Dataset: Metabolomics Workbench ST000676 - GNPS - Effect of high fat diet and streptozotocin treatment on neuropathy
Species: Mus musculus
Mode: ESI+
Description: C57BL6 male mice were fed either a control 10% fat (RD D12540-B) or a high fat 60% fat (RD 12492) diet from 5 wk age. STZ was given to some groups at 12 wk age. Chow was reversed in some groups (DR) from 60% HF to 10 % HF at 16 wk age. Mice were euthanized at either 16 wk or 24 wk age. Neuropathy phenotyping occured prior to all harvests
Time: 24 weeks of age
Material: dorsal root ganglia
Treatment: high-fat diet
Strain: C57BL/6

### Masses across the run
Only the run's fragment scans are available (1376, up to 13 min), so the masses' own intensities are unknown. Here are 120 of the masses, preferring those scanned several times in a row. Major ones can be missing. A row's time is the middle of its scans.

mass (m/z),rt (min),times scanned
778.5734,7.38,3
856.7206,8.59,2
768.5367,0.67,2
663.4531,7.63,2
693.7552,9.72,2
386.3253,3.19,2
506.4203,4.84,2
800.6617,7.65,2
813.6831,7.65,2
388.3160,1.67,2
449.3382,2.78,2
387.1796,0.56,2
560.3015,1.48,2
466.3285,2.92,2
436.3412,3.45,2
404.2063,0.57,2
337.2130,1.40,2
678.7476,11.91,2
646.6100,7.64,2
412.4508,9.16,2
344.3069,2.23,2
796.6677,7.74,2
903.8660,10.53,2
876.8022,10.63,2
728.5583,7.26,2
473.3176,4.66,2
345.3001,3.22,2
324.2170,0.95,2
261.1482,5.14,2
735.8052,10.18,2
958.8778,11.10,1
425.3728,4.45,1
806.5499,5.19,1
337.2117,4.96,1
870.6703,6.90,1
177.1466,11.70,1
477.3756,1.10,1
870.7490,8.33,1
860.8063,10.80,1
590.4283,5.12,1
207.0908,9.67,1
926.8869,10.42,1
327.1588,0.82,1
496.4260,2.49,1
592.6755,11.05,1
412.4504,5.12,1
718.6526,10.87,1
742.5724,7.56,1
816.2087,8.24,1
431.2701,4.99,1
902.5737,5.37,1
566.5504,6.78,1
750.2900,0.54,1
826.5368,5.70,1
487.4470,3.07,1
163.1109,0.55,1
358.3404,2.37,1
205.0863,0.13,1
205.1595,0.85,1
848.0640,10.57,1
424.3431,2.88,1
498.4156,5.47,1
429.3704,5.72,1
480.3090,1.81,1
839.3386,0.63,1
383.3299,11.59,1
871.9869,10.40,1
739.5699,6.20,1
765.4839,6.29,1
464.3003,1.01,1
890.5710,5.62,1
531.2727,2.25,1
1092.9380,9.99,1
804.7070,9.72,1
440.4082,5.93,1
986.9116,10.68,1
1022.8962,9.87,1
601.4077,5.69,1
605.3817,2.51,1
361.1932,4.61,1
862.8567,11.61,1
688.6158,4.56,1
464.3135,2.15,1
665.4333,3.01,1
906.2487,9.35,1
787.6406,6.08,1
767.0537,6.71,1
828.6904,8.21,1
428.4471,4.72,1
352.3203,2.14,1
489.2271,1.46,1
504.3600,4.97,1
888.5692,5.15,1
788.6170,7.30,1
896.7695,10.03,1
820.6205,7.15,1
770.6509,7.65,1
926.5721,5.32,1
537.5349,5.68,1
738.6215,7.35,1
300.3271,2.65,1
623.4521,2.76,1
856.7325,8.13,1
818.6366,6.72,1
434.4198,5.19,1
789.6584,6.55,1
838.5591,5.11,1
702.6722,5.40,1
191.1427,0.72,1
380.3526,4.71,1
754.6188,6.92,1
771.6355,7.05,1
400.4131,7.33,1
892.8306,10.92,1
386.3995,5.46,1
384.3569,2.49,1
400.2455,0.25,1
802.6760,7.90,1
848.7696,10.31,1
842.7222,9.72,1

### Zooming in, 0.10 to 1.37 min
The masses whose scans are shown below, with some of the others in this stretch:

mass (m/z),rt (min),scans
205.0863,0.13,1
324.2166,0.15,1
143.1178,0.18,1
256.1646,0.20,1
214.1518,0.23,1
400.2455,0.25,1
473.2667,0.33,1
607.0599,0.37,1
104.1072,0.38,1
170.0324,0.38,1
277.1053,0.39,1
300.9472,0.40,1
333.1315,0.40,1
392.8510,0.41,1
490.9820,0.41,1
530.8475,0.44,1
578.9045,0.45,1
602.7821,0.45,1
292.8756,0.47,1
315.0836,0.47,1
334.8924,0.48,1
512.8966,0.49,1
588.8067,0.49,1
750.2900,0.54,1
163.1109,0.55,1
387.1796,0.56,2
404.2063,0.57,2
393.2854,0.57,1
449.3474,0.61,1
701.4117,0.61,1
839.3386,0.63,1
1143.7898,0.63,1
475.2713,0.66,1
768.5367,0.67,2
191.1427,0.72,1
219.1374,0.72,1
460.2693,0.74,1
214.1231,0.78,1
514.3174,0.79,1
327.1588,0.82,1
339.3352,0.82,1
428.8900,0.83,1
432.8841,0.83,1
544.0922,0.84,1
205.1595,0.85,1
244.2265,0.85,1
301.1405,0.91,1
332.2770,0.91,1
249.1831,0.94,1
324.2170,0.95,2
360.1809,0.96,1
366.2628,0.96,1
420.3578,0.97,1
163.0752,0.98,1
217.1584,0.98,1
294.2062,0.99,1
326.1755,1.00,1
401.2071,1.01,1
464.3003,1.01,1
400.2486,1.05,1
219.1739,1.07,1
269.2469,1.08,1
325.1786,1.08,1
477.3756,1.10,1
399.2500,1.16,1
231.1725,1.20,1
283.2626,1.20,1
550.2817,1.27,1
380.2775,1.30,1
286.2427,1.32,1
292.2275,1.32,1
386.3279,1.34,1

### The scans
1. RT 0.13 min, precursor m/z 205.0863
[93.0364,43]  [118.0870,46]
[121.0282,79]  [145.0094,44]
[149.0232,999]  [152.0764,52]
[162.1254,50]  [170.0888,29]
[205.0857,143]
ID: [M+H-H2O]+ of C12H14O4; best candidate, uncertain: Monobutyl phthalate, CCCCOC(=O)c1ccccc1C(=O)O. Likely class: Benzene and substituted derivatives. This scan alone may not settle the call.
Peak assignments: 121.0282 C7H5O2+ (loss of C5H8O); 149.0232 C8H5O3+ (loss of C4H8); 205.0857 C12H13O3+ (precursor)
Chance of each structure for C12H14O4 [M+H-H2O]+: Monobutyl phthalate, CCCCOC(=O)c1ccccc1C(=O)O 52%; none of these 48%

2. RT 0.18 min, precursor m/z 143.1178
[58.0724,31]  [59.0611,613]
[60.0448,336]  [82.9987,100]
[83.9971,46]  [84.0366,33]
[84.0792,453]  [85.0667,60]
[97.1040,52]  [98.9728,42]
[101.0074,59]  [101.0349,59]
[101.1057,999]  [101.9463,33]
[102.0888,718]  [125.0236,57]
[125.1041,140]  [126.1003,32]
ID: Low-mass fragments fit 60.0448 C2H6NO+, 59.0611 C2H7N2+.

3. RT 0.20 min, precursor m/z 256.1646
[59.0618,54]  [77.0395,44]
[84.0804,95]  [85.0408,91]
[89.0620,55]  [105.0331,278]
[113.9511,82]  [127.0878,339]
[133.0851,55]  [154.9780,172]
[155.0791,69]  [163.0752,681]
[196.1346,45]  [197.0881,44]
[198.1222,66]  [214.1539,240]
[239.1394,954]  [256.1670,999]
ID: Mass differences fit C2H2O to 214.1539. Low-mass fragments fit 84.0804 C5H10N+.

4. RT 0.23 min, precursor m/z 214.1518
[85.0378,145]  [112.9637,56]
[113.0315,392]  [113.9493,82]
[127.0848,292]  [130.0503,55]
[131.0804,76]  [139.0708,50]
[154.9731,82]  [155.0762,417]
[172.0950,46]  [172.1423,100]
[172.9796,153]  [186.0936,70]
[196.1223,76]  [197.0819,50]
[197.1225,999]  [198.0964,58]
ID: Mass differences fit C2H2O to 172.1423.

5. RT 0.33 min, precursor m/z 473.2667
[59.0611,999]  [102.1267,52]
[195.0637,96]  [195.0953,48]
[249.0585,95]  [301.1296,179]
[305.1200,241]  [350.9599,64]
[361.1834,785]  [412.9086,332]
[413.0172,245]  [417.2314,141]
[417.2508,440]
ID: Low-mass fragments fit 102.1267 C6H16N+, 59.0611 C2H7N2+.

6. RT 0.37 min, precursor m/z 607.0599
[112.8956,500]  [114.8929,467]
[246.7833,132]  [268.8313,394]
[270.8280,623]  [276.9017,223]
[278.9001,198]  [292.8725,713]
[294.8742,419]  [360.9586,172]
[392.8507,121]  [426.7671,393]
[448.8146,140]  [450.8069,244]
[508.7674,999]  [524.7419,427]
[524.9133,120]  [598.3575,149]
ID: Likely inorganic or metal-containing ion.

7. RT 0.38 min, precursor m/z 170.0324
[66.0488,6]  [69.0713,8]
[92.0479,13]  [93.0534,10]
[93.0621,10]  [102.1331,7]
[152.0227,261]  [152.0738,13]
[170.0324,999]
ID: Likely Creatine, CN(CC(=O)O)C(=N)N (C4H9N3O2, [M+K]+). Likely class: Carboxylic acids and derivatives. Another ion of the same compound would help confirm this.
Peak assignments: 152.0227 C4H7KN3O+ (loss of H2O); 170.0324 C4H9KN3O2+ (precursor)

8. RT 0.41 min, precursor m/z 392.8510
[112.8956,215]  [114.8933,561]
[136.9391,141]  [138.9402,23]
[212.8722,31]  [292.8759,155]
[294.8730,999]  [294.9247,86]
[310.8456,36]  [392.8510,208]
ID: Likely inorganic or metal-containing ion.

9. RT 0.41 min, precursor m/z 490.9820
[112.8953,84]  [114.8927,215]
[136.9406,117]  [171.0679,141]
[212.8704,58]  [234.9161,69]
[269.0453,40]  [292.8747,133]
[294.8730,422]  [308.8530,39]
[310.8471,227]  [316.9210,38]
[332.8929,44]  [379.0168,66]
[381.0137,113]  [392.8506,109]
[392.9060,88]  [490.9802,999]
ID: Likely inorganic or metal-containing ion.

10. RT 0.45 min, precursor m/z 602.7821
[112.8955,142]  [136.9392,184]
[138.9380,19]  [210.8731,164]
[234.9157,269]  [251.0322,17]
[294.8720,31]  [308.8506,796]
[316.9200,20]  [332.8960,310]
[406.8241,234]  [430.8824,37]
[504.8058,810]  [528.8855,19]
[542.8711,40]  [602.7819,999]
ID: Likely inorganic or metal-containing ion.

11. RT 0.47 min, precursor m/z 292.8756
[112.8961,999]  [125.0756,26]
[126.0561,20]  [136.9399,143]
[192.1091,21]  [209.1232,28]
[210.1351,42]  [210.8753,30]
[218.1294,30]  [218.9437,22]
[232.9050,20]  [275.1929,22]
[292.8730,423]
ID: Reads as salt cluster ion (C2H6O6ClPNaK2+).

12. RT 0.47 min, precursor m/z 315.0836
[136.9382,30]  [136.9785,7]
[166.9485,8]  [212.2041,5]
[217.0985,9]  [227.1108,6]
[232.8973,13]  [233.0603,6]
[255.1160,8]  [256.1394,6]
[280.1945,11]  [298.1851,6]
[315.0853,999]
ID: Tentative composition C12H20KO7+. Another ion of the same compound would help confirm this.

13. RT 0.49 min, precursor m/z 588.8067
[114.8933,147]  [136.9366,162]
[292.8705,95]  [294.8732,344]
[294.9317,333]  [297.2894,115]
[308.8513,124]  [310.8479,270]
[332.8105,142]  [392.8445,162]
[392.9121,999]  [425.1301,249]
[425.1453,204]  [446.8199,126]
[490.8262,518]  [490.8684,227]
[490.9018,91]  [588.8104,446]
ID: Likely inorganic or metal-containing ion.

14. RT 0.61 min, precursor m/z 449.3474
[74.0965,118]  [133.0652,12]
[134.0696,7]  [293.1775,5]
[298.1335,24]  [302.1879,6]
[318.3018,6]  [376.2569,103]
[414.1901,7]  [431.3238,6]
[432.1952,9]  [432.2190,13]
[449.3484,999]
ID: Tentative formulas, best first: C25H45N4O3+, score 0.16. Low-mass fragments fit 74.0965 C4H12N+.

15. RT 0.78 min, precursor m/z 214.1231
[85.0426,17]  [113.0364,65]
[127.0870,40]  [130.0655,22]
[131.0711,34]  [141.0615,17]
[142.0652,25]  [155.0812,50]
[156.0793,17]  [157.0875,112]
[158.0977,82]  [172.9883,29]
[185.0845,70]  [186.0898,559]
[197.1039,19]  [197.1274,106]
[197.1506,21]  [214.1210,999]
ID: Tentative composition C14H16NO+. The call may need more than this one scan.

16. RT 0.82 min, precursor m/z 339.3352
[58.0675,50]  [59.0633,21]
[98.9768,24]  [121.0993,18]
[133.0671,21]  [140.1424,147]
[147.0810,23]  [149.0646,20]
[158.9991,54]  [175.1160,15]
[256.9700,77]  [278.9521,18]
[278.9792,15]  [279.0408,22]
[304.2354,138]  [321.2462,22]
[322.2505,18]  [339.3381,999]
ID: Low-mass fragments fit 140.1424 C9H18N+.

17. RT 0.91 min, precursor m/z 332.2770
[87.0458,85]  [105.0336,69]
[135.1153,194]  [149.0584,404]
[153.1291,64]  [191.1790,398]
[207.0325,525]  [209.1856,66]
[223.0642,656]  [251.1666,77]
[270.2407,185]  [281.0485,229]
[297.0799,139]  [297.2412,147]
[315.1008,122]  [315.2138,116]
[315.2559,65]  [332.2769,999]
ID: Tentative composition C18H38NO4+. This scan alone may not settle the call.

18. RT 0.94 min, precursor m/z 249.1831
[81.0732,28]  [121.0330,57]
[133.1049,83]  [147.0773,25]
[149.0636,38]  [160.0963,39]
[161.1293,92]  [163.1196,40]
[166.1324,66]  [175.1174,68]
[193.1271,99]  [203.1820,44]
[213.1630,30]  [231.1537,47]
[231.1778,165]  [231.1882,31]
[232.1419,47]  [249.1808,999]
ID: Mass differences fit 2 H2O to 213.1630.

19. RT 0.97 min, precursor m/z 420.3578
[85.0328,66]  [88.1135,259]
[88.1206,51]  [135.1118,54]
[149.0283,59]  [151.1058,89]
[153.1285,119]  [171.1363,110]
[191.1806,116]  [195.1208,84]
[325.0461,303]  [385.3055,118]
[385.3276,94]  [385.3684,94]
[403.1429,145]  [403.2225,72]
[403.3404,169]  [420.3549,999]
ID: Low-mass fragments fit 135.1118 C5H15N2O2+.

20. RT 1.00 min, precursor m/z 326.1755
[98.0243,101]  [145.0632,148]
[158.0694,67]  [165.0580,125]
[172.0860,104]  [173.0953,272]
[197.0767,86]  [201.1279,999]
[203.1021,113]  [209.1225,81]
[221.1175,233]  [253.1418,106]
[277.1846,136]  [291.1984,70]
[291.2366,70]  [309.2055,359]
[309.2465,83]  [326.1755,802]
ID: Tentative composition C20H24NO3+. This scan alone may not settle the call.
Peak assignments: 98.0243 C4H4NO2+; 165.0580 C12H7N+•; 173.0953 C12H13O+; 201.1279 C14H17O+; 221.1175 C13H17O3+; 326.1755 C20H24NO3+ (precursor)

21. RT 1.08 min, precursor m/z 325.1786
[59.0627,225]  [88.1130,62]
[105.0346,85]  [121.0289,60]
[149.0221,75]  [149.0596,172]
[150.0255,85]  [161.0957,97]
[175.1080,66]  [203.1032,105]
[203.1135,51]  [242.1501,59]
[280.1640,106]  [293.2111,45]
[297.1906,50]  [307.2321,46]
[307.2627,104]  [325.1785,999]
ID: Tentative composition C21H25O3+. This scan alone may not settle the call.

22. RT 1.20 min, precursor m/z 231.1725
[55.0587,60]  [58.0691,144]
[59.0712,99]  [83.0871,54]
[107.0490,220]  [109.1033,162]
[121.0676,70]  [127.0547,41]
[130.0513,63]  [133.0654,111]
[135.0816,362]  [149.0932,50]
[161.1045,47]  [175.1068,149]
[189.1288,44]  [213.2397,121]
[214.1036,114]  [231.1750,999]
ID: Unknown.

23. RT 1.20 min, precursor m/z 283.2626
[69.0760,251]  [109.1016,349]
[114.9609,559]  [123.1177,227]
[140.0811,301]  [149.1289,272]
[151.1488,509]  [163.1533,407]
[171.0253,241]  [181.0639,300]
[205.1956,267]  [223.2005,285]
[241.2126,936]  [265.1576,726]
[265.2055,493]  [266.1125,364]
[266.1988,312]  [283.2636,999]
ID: Low-mass fragments fit 151.1488 C11H19+, 109.1016 C8H13+.

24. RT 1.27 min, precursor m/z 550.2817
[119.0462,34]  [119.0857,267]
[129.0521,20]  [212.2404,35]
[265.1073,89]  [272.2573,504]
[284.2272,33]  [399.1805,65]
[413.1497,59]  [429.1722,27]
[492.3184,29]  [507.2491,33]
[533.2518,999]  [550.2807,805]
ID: Tentative composition C32H40NO7+.
Peak assignments: 119.0857 C9H11+; 265.1073 C14H17O5+; 399.1805 C23H27O6+; 533.2518 C32H37O7+ (loss of NH3); 550.2807 C32H40NO7+ (precursor)

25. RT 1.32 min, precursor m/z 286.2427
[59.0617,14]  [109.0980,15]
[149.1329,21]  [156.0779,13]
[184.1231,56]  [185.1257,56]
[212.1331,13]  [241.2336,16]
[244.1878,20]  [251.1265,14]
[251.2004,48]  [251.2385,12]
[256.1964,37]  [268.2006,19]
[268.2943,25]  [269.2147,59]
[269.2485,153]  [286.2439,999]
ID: No confident match or formula.

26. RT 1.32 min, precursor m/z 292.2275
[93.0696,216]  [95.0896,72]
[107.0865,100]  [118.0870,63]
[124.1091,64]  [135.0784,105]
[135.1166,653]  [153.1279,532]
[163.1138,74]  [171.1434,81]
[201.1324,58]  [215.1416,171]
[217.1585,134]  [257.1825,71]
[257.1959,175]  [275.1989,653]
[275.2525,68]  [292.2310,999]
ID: Tentative formulas, best first: C18H30NO2+, score 0.89. The first would be C18H29NO2 as [M+H]+. Under C18H30NO2+: fragments: 275.1989 C18H27O2+, 217.1585 C15H21O+, 215.1416 C15H19O+, 153.1279 C10H17O+, 135.1166 C10H15+, 118.0870 C5H12NO2+, 93.0696 C7H9+.

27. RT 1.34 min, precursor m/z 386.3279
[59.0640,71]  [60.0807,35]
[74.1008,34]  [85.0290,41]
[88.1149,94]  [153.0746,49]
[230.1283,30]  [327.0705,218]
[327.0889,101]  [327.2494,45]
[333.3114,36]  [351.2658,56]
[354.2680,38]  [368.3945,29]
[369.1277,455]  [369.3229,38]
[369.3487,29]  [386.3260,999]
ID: Low-mass fragments fit 85.0290 C4H5O2+, 60.0807 C3H10N+.

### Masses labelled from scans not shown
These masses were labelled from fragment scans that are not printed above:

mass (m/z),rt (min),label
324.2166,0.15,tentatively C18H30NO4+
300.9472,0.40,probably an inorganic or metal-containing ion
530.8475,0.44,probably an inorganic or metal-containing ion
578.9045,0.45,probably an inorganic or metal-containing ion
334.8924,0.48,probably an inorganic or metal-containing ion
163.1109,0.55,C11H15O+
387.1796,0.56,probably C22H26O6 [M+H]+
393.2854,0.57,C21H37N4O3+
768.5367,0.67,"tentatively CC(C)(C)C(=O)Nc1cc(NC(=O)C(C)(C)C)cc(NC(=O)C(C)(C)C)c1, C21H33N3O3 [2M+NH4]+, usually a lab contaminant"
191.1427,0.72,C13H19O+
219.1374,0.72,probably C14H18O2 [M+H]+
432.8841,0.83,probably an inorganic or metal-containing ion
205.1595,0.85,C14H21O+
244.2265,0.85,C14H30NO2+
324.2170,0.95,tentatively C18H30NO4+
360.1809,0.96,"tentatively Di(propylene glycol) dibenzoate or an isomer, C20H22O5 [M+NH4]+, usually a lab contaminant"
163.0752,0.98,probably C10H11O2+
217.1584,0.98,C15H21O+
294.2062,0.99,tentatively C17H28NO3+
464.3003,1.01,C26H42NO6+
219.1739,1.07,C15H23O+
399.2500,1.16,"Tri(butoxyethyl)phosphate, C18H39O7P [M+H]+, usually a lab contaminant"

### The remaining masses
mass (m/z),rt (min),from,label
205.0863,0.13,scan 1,"tentatively Monobutyl phthalate, C12H14O4 [M+H-H2O]+, usually a lab contaminant"
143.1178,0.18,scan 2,unknown
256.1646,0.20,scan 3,unknown
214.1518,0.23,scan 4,unknown
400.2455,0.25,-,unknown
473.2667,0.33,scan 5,unknown
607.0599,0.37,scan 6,probably an inorganic or metal-containing ion
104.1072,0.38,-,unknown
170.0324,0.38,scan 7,"likely Creatine, C4H9N3O2 [M+K]+"
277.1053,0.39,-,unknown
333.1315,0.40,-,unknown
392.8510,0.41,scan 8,probably an inorganic or metal-containing ion
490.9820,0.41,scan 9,probably an inorganic or metal-containing ion
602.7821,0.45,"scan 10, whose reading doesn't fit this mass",unknown
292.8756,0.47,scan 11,probably a salt cluster ion
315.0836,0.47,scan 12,tentatively C12H20KO7+
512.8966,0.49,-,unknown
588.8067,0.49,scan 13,probably an inorganic or metal-containing ion
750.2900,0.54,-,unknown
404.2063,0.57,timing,probably [M+NH4]+ of the molecule that gives 387.1796 (C22H26O6)
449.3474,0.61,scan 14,unknown
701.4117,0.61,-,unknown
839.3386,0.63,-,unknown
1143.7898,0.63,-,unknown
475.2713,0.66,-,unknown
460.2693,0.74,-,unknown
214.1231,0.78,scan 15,tentatively C14H16NO+
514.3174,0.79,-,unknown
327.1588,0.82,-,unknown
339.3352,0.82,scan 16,unknown
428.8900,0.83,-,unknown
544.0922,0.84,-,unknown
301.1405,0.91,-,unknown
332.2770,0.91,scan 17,tentatively C18H38NO4+
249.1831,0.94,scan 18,unknown
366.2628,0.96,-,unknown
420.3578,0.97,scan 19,unknown
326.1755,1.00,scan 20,tentatively C20H24NO3+
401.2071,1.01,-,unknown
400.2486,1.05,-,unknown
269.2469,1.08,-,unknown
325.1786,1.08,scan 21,tentatively C21H25O3+
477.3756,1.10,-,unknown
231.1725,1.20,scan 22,unknown
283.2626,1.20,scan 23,unknown
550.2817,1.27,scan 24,tentatively C32H40NO7+
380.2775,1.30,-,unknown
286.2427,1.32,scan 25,unknown
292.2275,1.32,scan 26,unknown
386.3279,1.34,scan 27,unknown

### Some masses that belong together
- At 0.56 min, 2 masses probably come from one molecule, C22H26O6: 387.1796 [M+H]+ and 404.2063 [M+NH4]+.